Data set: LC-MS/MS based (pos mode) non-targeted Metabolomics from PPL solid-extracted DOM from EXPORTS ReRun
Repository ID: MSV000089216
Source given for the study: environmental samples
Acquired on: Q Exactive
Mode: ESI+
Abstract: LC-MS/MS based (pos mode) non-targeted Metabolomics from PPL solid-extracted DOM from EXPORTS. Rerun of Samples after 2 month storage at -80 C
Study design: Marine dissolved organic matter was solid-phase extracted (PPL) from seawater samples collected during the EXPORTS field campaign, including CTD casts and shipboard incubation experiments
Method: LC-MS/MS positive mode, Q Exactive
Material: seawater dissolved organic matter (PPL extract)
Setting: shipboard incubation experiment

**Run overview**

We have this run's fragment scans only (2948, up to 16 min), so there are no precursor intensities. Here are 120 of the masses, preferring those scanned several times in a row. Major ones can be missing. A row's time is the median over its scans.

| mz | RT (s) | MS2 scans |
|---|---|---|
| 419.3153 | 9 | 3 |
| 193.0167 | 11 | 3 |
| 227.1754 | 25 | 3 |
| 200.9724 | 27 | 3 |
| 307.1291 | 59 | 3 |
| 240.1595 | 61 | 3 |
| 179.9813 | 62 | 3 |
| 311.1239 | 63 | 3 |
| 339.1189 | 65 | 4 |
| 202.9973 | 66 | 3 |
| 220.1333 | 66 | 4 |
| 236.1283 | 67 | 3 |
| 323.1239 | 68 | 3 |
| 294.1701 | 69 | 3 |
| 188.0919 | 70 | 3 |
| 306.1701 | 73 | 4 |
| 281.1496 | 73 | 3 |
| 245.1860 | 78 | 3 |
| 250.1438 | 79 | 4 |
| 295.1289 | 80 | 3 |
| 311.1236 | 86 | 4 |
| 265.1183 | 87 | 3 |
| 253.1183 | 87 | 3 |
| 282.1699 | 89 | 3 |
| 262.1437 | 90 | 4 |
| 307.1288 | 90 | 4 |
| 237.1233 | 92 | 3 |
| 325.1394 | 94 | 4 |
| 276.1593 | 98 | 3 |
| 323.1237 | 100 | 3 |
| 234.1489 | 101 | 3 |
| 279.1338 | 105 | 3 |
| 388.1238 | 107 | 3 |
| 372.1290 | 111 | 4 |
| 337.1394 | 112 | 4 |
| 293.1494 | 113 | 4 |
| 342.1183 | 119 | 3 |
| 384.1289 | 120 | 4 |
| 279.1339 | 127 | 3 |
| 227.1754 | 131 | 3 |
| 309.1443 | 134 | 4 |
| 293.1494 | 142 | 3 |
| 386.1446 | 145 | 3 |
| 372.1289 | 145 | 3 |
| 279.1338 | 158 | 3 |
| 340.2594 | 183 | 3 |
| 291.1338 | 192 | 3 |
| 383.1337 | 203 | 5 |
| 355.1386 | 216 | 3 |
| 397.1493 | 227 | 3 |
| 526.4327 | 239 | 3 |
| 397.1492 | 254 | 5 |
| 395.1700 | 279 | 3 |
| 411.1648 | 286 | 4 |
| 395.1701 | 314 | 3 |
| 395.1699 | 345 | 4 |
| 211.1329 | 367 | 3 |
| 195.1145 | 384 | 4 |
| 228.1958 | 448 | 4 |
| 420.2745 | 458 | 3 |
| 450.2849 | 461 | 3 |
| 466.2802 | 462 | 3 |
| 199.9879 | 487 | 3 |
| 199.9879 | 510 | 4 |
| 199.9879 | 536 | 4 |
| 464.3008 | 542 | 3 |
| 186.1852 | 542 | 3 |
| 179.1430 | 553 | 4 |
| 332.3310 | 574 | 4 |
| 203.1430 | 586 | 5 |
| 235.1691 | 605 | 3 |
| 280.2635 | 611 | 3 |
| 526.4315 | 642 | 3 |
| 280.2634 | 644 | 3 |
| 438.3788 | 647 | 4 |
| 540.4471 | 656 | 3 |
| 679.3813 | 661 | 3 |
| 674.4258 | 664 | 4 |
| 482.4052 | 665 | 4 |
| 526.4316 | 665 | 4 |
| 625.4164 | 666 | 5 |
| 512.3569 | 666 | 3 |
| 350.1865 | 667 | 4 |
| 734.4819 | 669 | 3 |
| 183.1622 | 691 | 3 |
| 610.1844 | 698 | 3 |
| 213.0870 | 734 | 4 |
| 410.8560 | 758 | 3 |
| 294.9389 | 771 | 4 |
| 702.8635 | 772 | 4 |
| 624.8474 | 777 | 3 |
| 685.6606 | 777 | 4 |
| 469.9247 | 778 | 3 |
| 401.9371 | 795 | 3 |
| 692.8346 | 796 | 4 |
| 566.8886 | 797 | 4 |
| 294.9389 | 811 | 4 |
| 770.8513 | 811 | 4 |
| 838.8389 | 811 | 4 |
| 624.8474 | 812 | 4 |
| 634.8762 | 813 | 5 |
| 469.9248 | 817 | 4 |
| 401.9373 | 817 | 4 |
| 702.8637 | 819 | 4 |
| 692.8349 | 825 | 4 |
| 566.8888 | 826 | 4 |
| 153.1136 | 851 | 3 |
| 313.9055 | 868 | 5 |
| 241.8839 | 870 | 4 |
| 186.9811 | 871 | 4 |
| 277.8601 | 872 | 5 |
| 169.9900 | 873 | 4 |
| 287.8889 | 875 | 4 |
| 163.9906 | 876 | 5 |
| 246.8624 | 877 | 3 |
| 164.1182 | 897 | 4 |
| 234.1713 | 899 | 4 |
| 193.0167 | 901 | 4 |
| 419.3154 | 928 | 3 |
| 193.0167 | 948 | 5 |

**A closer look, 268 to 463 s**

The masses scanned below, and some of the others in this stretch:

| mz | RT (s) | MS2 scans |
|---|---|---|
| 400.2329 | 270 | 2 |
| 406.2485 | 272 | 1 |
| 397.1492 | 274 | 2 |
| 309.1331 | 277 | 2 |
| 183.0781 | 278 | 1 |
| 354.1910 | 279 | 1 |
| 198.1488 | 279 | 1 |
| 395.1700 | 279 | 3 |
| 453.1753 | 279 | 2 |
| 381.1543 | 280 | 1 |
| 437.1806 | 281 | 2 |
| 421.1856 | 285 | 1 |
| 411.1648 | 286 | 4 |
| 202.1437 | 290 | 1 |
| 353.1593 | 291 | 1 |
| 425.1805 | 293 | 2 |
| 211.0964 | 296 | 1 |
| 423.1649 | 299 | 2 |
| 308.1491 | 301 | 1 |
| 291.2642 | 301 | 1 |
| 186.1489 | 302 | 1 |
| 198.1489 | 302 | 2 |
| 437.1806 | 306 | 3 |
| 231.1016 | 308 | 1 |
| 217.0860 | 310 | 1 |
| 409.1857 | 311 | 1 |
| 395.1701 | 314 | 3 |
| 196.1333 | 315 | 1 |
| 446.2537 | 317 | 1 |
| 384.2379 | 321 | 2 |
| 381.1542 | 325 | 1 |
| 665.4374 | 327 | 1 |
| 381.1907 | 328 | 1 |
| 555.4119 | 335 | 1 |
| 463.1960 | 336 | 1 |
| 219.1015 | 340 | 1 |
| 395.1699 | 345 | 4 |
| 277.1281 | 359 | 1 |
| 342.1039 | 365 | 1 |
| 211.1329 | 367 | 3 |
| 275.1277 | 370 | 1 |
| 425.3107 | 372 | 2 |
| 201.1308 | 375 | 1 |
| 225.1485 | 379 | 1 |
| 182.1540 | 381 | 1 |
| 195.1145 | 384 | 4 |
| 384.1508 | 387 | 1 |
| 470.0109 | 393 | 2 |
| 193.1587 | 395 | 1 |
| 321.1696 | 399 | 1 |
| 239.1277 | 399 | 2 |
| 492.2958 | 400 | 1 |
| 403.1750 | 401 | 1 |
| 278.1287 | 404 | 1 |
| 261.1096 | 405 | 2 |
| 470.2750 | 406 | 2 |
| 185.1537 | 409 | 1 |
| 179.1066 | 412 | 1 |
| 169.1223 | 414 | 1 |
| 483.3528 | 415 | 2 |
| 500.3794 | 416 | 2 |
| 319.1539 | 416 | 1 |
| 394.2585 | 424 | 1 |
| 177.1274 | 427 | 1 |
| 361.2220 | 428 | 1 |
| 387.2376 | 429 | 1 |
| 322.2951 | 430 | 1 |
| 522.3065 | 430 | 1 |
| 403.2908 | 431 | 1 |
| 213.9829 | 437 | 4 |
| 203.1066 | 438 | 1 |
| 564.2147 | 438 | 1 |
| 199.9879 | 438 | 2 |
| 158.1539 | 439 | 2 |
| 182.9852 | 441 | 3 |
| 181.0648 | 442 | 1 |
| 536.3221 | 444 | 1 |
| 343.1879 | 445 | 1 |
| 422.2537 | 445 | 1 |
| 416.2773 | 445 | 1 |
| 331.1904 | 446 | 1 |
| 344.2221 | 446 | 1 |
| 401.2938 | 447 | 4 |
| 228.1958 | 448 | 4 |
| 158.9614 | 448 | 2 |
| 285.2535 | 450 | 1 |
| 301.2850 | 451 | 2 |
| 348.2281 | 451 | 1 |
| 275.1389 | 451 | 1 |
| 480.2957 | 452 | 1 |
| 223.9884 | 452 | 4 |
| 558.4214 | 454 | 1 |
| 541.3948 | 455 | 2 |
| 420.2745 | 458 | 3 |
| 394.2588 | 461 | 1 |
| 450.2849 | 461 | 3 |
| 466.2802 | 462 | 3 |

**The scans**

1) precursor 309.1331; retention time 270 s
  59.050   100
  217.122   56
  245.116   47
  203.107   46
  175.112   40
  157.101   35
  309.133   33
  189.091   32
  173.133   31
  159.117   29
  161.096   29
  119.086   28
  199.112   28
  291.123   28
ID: Ion C16H21O6+, likely [M+H]+ of C16H20O6; structure open.
Peaks:
309.133 precursor
291.123 C16H19O5+ (H2O lost)
217.122 C14H17O2+ (C2H4O4 lost)
203.107 C13H15O2+ (C3H6O4 lost)
199.112 C14H15O+ (C2H6O5 lost)
189.091 C12H13O2+ (C4H8O4 lost)
175.112 C12H15O+ (C4H6O5 lost)
173.133 C13H17+ (C3H4O6 lost)
161.096 C11H13O+ (C5H8O5 lost)
159.117 C12H15+ (C4H6O6 lost)
157.101 C12H13+ (C4H8O6 lost)
119.086 C9H11+ (C7H10O6 lost)
59.050 C3H7O+

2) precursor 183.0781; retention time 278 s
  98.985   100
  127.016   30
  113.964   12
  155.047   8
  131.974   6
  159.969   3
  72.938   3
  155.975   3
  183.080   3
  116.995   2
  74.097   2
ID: Best structure, with high confidence: Triethyl phosphate, CCOP(=O)(OCC)OCC (C6H15O4P, [M+H]+). Class: Organic phosphoric acids and derivatives.
Structure candidates for C6H15O4P [M+H]+, most likely first:
0.97 Triethyl phosphate, CCOP(=O)(OCC)OCC
0.03 not listed
Peaks:
183.080 precursor
155.047 C4H12O4P+ (C2H4 lost)
127.016 C2H8O4P+ (C4H8 lost)
98.985 H4O4P+ (C6H12 lost)

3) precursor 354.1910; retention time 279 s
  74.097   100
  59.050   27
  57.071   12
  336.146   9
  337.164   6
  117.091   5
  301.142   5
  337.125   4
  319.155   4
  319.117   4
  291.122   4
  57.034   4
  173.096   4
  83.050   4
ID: Composition C18H28NO6+; not identified further.
Peaks:
319.155 C18H23O5+ (H2O + NH3 lost)
117.091 C6H13O2+
59.050 C3H7O+
57.071 C4H9+
57.034 C3H5O+

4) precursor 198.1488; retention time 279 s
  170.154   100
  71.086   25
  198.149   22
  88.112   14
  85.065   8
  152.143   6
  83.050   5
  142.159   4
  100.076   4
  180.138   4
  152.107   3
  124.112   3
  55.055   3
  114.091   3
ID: Composition C11H20NO2+; not identified further.
Peaks:
198.149 precursor
170.154 C10H20NO+ (CO lost)
152.143 C10H18N+ (CH2O2 lost)
142.159 C9H20N+ (C2O2 lost)
100.076 C5H10NO+ (C6H10O lost)
88.112 C5H14N+ (C6H6O2 lost)
85.065 C5H9O+ (C6H11NO lost)
83.050 C5H7O+ (C6H13NO lost)
71.086 C5H11+ (C6H9NO2 lost)

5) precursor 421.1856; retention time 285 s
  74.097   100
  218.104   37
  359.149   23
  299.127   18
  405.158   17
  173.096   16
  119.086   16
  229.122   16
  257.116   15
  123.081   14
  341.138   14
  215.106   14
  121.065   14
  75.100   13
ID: Ion C22H29O8+, likely [M+H]+ of C22H28O8; structure open.

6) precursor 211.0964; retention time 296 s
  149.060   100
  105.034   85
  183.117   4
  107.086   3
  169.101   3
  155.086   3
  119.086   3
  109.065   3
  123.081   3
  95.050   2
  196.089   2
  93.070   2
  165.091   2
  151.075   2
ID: Ion C11H15O4+, likely [M+H]+ of C11H14O4; structure open. Class: Benzene and substituted derivatives.
Structure candidates for C11H14O4 [M+H]+, most likely first:
0.37 2-(2-Hydroxyethoxy)ethyl benzoate, O=C(OCCOCCO)c1ccccc1
0.63 not listed
Peaks:
149.060 C9H9O2+ (C2H6O2 lost)
105.034 C7H5O+ (C4H10O3 lost)

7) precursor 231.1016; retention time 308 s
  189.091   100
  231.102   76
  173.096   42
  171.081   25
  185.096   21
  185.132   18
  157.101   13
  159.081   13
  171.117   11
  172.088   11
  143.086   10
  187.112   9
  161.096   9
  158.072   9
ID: Composition C14H15O3+; not identified further.
Peaks:
231.102 precursor
189.091 C12H13O2+ (C2H2O lost)
187.112 C13H15O+ (CO2 lost)
185.096 C13H13O+ (CH2O2 lost)
173.096 C12H13O+ (C2H2O2 lost)
172.088 C12H12O+•
171.081 C12H11O+ (C2H4O2 lost)
161.096 C11H13O+ (C3H2O2 lost)
159.081 C11H11O+ (C3H4O2 lost)
157.101 C12H13+ (C2H2O3 lost)
143.086 C11H11+ (C3H4O3 lost)

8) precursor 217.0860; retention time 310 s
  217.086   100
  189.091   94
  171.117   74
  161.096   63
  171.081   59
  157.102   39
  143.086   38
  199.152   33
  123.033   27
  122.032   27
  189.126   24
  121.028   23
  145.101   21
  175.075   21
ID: Composition C13H13O3+; not identified further.
Peaks:
217.086 precursor
189.091 C12H13O2+ (CO lost)
175.075 C11H11O2+ (C2H2O lost)
171.081 C12H11O+ (CH2O2 lost)
161.096 C11H13O+ (C2O2 lost)
145.101 C11H13+ (C2O3 lost)
143.086 C11H11+ (C2H2O3 lost)
121.028 C7H5O2+ (C6H8O lost)

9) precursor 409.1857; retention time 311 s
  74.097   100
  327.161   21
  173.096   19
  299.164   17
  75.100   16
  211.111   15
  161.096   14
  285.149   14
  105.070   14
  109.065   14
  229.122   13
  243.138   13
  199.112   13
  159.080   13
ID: Tentative composition C21H29O8+.
Peaks:
327.161 C20H23O4+
285.149 C18H21O3+ (C3H8O5 lost)
243.138 C16H19O2+ (C5H10O6 lost)
211.111 C15H15O+ (C6H14O7 lost)
199.112 C14H15O+
173.096 C12H13O+
161.096 C11H13O+
159.080 C11H11O+
109.065 C7H9O+
105.070 C8H9+

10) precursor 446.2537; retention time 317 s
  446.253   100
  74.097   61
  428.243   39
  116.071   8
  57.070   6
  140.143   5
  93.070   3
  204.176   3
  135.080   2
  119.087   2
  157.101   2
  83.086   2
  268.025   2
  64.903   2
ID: Ion C25H36NO6+; neutral C25H35NO6, RDBE 9; structure open.
Peaks:
446.253 precursor
428.243 C25H34NO5+ (H2O lost)
204.176 C14H22N+
140.143 C9H18N+
116.071 C5H10NO2+
93.070 C7H9+
74.097 C4H12N+
57.070 C4H9+

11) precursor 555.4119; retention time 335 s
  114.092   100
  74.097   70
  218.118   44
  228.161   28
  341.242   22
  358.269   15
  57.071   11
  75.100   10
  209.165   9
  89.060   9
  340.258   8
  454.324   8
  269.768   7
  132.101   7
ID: Ion C29H55N4O6+, likely [M+H]+ of C29H54N4O6; structure open. A better scan would help confirm this.
Structure candidates for C29H54N4O6 [M+H]+, most likely first:
0.13 CCCCC(=O)NCCCCCC(=O)NCCCCCC(=O)NCCCCCC(=O)NCCCCCC(=O)O (in silico)
0.87 not listed
Peaks:
228.161 C12H22NO3+
218.118 C13H16NO2+
209.165 C12H21N2O+
114.092 C6H12NO+
74.097 C4H12N+
57.071 C4H9+

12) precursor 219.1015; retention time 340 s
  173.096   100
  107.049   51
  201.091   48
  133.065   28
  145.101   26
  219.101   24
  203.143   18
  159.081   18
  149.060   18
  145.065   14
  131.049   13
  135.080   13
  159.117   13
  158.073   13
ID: Composition C13H15O3+; not identified further.
Peaks:
219.101 precursor
201.091 C13H13O2+ (H2O lost)
173.096 C12H13O+ (CH2O2 lost)
159.081 C11H11O+ (C2H4O2 lost)
158.073 C11H10O+•
149.060 C9H9O2+ (C4H6O lost)
145.101 C11H13+ (C2H2O3 lost)
145.065 C10H9O+ (C3H6O2 lost)
135.080 C9H11O+ (C4H4O2 lost)
133.065 C9H9O+ (C4H6O2 lost)
131.049 C9H7O+ (C4H8O2 lost)
107.049 C7H7O+ (C6H8O2 lost)

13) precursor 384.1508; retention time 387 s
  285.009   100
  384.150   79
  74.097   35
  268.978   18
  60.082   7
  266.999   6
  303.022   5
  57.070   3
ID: Likely siloxane background ion.

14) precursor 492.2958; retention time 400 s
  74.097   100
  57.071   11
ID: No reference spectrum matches. Ranked ion formulas (unconfirmed): C27H42NO7+ 0.55. Assuming C27H42NO7+: fragment formulas: 74.097 C4H12N+, 57.071 C4H9+.

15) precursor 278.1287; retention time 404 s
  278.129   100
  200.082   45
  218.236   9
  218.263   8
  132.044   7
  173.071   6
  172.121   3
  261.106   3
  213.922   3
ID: Likely Coelenteramine, Nc1ncc(-c2ccc(O)cc2)nc1Cc1ccccc1 (C17H15N3O, [M+H]+).
Structure candidates for C17H15N3O [M+H]+, most likely first:
0.82 Coelenteramine, Nc1ncc(-c2ccc(O)cc2)nc1Cc1ccccc1
0.18 not listed
Peaks:
278.129 precursor
200.082 C11H10N3O+ (C6H6 lost)
173.071 C10H9N2O+ (C7H7N lost)
132.044 C8H6NO+ (C9H10N2 lost)

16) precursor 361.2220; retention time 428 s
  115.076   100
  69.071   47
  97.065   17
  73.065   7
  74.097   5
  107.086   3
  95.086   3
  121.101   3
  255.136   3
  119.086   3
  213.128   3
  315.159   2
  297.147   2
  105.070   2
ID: Ion C18H33O7+, likely [M+H]+ of C18H32O7; structure open.
Structure candidates for C18H32O7 [M+H]+, most likely first:
0.16 6-[6-(6-hydroxyhexanoyloxy)hexanoyloxy]hexanoic acid, O=C(O)CCCCCOC(=O)CCCCCOC(=O)CCCCCO
0.05 CCCC(O)CC(=O)OC(CCC)CC(=O)OC(CCC)CC(=O)O (in silico)
0.79 not listed
Peaks:
115.076 C6H11O2+
97.065 C6H9O+
73.065 C4H9O+
69.071 C5H9+

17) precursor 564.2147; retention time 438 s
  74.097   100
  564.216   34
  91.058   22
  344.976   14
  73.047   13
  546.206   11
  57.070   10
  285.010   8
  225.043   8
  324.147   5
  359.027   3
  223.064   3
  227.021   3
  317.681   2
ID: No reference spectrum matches. Ranked ion formulas (unconfirmed): C28H33F3N3O4S+ 0.42. Losses from the precursor: H2O to 546.206. Small ions: 74.097 C4H12N+, 57.070 C4H9+.

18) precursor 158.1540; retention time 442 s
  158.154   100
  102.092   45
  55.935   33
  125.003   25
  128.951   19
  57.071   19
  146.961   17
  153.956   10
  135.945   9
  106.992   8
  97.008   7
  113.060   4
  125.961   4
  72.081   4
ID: Ion C9H20NO+, likely [M+H]+ of C9H19NO; structure open.

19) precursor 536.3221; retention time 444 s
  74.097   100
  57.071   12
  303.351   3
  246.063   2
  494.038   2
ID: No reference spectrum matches. Ranked ion formulas (unconfirmed): C29H46NO8+ 0.29. Small ions: 74.097 C4H12N+.

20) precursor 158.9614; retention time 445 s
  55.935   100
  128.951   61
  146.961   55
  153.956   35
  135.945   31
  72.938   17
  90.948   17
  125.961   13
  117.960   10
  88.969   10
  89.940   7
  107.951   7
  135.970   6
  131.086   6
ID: Likely salt cluster ion.

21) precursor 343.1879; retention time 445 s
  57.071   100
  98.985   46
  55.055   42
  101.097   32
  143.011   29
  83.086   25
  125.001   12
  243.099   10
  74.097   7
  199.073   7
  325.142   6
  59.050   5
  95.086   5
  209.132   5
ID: Ion C14H32O7P+, likely [M+H]+ of C14H31O7P; structure open. Class: Organic phosphoric acids and derivatives.
Structure candidates for C14H31O7P [M+H]+, most likely first:
0.24 bis(2-butoxyethyl) 2-hydroxyethyl phosphate, CCCCOCCOP(=O)(OCCO)OCCOCCCC
0.05 CCCCOCCOCCOP(=O)(O)OCCOCCCC (in silico)
0.71 not listed
Peaks:
243.099 C8H20O6P+ (C6H12O lost)
199.073 C6H16O5P+ (C8H16O2 lost)
143.011 C2H8O5P+
125.001 C2H6O4P+
101.097 C6H13O+
98.985 H4O4P+
95.086 C7H11+
83.086 C6H11+
59.050 C3H7O+
57.071 C4H9+
55.055 C4H7+

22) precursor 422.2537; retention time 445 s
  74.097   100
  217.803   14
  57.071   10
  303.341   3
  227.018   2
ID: Composition C23H36NO6+; not identified further. A better scan would help confirm this.
Peaks:
74.097 C4H12N+
57.071 C4H9+

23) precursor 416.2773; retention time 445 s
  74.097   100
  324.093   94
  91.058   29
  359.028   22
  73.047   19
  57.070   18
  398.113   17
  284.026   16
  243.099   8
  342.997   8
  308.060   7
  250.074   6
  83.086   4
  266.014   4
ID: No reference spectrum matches. No confident formula. Small ions: 74.097 C4H12N+, 57.070 C4H9+.

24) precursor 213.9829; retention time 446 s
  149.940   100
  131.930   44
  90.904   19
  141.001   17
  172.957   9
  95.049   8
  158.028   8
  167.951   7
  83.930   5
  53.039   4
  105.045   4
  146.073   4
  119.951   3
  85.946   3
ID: Likely inorganic or metal-containing ion. A better scan would help confirm this.

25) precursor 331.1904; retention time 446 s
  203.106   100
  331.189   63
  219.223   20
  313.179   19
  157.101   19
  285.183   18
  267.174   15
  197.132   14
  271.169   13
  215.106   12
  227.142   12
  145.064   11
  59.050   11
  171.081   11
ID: Tentatively 15-Hydroxy-7-oxodehydroabietic acid, CC(C)(O)c1ccc2c(c1)C(=O)CC1C(C)(C(=O)O)CCCC21C (C20H26O4, [M+H]+).
Structure candidates for C20H26O4 [M+H]+, most likely first:
0.61 15-Hydroxy-7-oxodehydroabietic acid, CC(C)(O)c1ccc2c(c1)C(=O)CC1C(C)(C(=O)O)CCCC21C
0.39 not listed
Peaks:
331.189 precursor
271.169 C18H23O2+ (C2H4O2 lost)
215.106 C14H15O2+ (C6H12O2 lost)
203.106 C13H15O2+ (C7H12O2 lost)
171.081 C12H11O+ (C8H16O3 lost)
157.101 C12H13+ (C8H14O4 lost)
145.064 C10H9O+ (C10H18O3 lost)
59.050 C3H7O+

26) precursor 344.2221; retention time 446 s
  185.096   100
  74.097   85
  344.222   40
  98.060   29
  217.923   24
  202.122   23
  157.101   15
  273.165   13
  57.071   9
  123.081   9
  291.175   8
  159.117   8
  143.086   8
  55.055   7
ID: Tentative composition C21H30NO3+.
Peaks:
344.222 precursor
291.175 C21H23O+ (2 H2O + NH3 lost)
273.165 C21H21+
185.096 C13H13O+ (C8H17NO2 lost)
159.117 C12H15+ (C9H15NO3 lost)
157.101 C12H13+ (C9H17NO3 lost)
143.086 C11H11+
123.081 C8H11O+
98.060 C5H8NO+
74.097 C4H12N+
57.071 C4H9+
55.055 C4H7+

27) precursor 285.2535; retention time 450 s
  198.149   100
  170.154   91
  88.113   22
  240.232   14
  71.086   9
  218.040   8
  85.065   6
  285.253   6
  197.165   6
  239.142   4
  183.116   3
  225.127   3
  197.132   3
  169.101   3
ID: Tentatively N,N'-dipentylhexanediamide, CCCCCNC(=O)CCCCC(=O)NCCCCC or a related isomer (C16H32N2O2, [M+H]+). Class: Fatty Acyls.
Structure candidates for C16H32N2O2 [M+H]+, most likely first:
0.41 N,N'-dipentylhexanediamide, CCCCCNC(=O)CCCCC(=O)NCCCCC
0.59 not listed
Peaks:
285.253 precursor
240.232 C15H30NO+ (CH3NO lost)
198.149 C11H20NO2+ (C5H13N lost)
197.165 C11H21N2O+ (C5H12O lost)
170.154 C10H20NO+ (C6H13NO lost)
88.113 C5H14N+ (C11H19NO2 lost)
85.065 C5H9O+
71.086 C5H11+

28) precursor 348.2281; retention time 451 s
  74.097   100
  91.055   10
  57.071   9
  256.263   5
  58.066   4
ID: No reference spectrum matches. Ranked ion formulas (unconfirmed): C19H30N3O3+ 0.69. The first would be C19H29N3O3 as [M+H]+. Assuming C19H30N3O3+: assigned ions: 91.055 C7H7+, 74.097 C4H12N+, 57.071 C4H9+.

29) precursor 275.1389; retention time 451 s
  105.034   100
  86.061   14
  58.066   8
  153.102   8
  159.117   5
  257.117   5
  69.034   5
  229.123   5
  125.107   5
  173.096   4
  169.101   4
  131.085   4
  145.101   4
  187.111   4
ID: Ion C15H19N2O3+, likely [M+H]+ of C15H18N2O3; structure open. Another ion of the same compound would help confirm this.
Peaks:
187.111 C13H15O+ (C2H4N2O2 lost)
173.096 C12H13O+ (C3H6N2O2 lost)
169.101 C13H13+ (C2H6N2O3 lost)
159.117 C12H15+ (C3H4N2O3 lost)
153.102 C8H13N2O+ (C7H6O2 lost)
145.101 C11H13+ (C4H6N2O3 lost)
131.085 C10H11+ (C5H8N2O3 lost)
125.107 C7H13N2+ (C8H6O3 lost)
105.034 C7H5O+ (C8H14N2O2 lost)
86.061 C4H8NO+ (C11H11NO2 lost)
69.034 C4H5O+
58.066 C3H8N+

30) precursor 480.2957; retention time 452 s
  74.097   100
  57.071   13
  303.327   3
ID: Tentative composition C26H42NO7+. Another ion of the same compound would help confirm this.
Peaks:
74.097 C4H12N+
57.071 C4H9+

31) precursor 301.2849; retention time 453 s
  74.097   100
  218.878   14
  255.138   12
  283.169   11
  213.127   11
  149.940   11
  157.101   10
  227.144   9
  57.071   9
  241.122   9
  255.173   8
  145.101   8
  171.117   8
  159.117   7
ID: Tentative composition C17H37N2O2+. A better scan would help confirm this.
Peaks:
159.117 C12H15+
145.101 C11H13+
74.097 C4H12N+
57.071 C4H9+

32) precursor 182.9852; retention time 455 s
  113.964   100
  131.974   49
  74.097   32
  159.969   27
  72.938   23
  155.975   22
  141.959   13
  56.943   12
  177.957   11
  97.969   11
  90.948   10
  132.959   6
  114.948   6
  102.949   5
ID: Likely inorganic or metal-containing ion.

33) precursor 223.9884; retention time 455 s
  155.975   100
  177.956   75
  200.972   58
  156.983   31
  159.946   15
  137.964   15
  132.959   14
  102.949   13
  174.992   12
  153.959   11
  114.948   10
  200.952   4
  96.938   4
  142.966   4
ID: Likely inorganic or metal-containing ion.

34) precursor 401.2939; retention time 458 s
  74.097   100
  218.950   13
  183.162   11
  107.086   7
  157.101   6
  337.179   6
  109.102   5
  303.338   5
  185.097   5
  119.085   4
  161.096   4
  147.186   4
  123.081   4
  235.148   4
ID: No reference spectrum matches. No confident formula. Small ions: 107.086 C8H11+, 74.097 C4H12N+.

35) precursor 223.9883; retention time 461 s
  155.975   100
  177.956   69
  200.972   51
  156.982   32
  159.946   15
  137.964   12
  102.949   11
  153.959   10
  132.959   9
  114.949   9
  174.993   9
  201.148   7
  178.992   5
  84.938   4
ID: Likely inorganic or metal-containing ion.

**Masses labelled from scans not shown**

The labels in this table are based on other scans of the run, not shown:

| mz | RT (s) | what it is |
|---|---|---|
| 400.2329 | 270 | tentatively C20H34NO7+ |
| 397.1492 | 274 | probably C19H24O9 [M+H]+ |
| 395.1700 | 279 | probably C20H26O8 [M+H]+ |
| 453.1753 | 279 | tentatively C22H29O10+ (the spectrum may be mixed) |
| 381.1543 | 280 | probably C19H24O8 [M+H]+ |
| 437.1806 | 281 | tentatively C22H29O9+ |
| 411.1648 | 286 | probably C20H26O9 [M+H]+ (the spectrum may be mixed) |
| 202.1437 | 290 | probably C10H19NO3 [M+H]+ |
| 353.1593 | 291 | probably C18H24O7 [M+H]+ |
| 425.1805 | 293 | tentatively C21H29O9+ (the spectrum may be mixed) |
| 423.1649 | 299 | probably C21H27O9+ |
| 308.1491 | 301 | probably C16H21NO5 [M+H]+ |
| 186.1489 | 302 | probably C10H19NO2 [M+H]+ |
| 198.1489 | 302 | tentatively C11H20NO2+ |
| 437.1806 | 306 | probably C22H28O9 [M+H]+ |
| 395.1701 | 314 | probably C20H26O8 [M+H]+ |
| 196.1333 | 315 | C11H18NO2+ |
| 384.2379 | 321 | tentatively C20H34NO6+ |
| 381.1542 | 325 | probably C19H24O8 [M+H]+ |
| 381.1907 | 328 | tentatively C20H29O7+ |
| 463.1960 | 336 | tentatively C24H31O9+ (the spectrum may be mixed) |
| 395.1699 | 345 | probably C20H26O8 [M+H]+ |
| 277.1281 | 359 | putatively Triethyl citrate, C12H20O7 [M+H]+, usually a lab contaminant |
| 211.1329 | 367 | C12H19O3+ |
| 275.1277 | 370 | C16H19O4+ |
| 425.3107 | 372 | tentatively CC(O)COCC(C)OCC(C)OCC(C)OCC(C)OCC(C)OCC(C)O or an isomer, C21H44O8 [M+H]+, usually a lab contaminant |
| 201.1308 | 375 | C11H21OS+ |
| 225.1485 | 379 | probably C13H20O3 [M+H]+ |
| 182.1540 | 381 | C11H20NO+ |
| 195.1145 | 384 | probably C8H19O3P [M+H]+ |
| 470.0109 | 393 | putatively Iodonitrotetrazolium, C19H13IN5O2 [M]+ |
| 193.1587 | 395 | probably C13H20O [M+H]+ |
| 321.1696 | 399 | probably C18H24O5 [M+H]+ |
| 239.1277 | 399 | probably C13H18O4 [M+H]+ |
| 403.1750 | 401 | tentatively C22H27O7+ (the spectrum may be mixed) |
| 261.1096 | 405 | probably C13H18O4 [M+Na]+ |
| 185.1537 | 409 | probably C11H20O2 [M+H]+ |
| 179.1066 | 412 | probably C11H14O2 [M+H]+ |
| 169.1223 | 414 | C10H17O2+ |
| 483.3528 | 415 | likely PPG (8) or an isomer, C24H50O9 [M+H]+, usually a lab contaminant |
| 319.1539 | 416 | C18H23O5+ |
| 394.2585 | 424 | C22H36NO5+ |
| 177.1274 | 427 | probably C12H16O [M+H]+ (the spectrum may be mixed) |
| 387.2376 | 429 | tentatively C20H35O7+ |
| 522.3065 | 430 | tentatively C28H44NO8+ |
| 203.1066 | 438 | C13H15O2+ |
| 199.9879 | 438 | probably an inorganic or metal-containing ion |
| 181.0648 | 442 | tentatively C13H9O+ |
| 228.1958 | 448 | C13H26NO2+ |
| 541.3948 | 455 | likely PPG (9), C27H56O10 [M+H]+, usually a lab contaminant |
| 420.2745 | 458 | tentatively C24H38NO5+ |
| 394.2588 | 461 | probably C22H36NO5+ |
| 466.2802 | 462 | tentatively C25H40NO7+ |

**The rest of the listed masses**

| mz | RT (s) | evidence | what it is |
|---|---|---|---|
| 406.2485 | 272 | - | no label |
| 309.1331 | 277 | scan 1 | probably C16H20O6 [M+H]+ |
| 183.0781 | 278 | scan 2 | Triethyl phosphate, C6H15O4P [M+H]+, usually a lab contaminant |
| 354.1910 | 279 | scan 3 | C18H28NO6+ |
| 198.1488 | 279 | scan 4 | C11H20NO2+ |
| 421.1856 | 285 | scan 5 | probably C22H28O8 [M+H]+ |
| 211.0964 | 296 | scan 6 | probably C11H14O4 [M+H]+ |
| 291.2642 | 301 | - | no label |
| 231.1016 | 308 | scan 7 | C14H15O3+ |
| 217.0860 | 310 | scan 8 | C13H13O3+ |
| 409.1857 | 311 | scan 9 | tentatively C21H29O8+ |
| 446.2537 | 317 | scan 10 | C25H36NO6+ |
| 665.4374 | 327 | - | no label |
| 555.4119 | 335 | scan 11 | probably C29H54N4O6 [M+H]+ |
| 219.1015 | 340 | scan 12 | C13H15O3+ |
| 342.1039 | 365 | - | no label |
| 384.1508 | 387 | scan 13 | probably a siloxane background ion |
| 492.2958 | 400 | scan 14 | no label |
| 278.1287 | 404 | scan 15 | likely Coelenteramine, C17H15N3O [M+H]+ |
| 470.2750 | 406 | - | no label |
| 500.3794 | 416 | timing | probably [M+NH4]+ of the molecule that gives 483.3528 (likely PPG (8) or an isomer), usually a lab contaminant |
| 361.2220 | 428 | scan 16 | probably C18H32O7 [M+H]+ |
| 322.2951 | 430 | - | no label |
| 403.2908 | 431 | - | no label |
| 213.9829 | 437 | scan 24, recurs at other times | probably an inorganic or metal-containing ion (perhaps background, or a peak's tail) |
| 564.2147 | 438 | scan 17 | no label |
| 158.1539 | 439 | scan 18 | probably C9H19NO [M+H]+ |
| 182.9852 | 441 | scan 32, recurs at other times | probably an inorganic or metal-containing ion (perhaps background, or a peak's tail) |
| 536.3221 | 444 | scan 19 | no label |
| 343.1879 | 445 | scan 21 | probably C14H31O7P [M+H]+ |
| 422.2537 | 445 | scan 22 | probably C23H36NO6+ |
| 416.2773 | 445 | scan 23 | no label |
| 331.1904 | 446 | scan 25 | tentatively 15-Hydroxy-7-oxodehydroabietic acid, C20H26O4 [M+H]+ |
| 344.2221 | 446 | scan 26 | tentatively C21H30NO3+ |
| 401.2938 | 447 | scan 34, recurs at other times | no label (perhaps background, or a peak's tail) |
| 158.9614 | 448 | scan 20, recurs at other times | probably a salt cluster ion (perhaps background, or a peak's tail) |
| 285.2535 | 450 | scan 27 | tentatively N,N'-dipentylhexanediamide or an isomer, C16H32N2O2 [M+H]+, usually a lab contaminant |
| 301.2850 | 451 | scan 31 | tentatively C17H37N2O2+ |
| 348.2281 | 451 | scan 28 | no label |
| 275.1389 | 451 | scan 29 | probably C15H18N2O3 [M+H]+ |
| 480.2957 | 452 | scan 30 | tentatively C26H42NO7+ |
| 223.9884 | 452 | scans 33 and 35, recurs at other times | probably an inorganic or metal-containing ion (perhaps background, or a peak's tail) |
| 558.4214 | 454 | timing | probably [M+NH4]+ of the molecule that gives 541.3948 (likely PPG (9)), usually a lab contaminant |
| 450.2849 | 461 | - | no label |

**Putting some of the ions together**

- At 415 s, 2 masses probably come from one molecule, likely PPG (8) or an isomer (C24H50O9), usually a lab contaminant: 483.3528 [M+H]+ and 500.3794 [M+NH4]+.
- At 455 s, 2 masses probably come from one molecule, likely PPG (9) (C27H56O10), usually a lab contaminant: 541.3948 [M+H]+ and 558.4214 [M+NH4]+.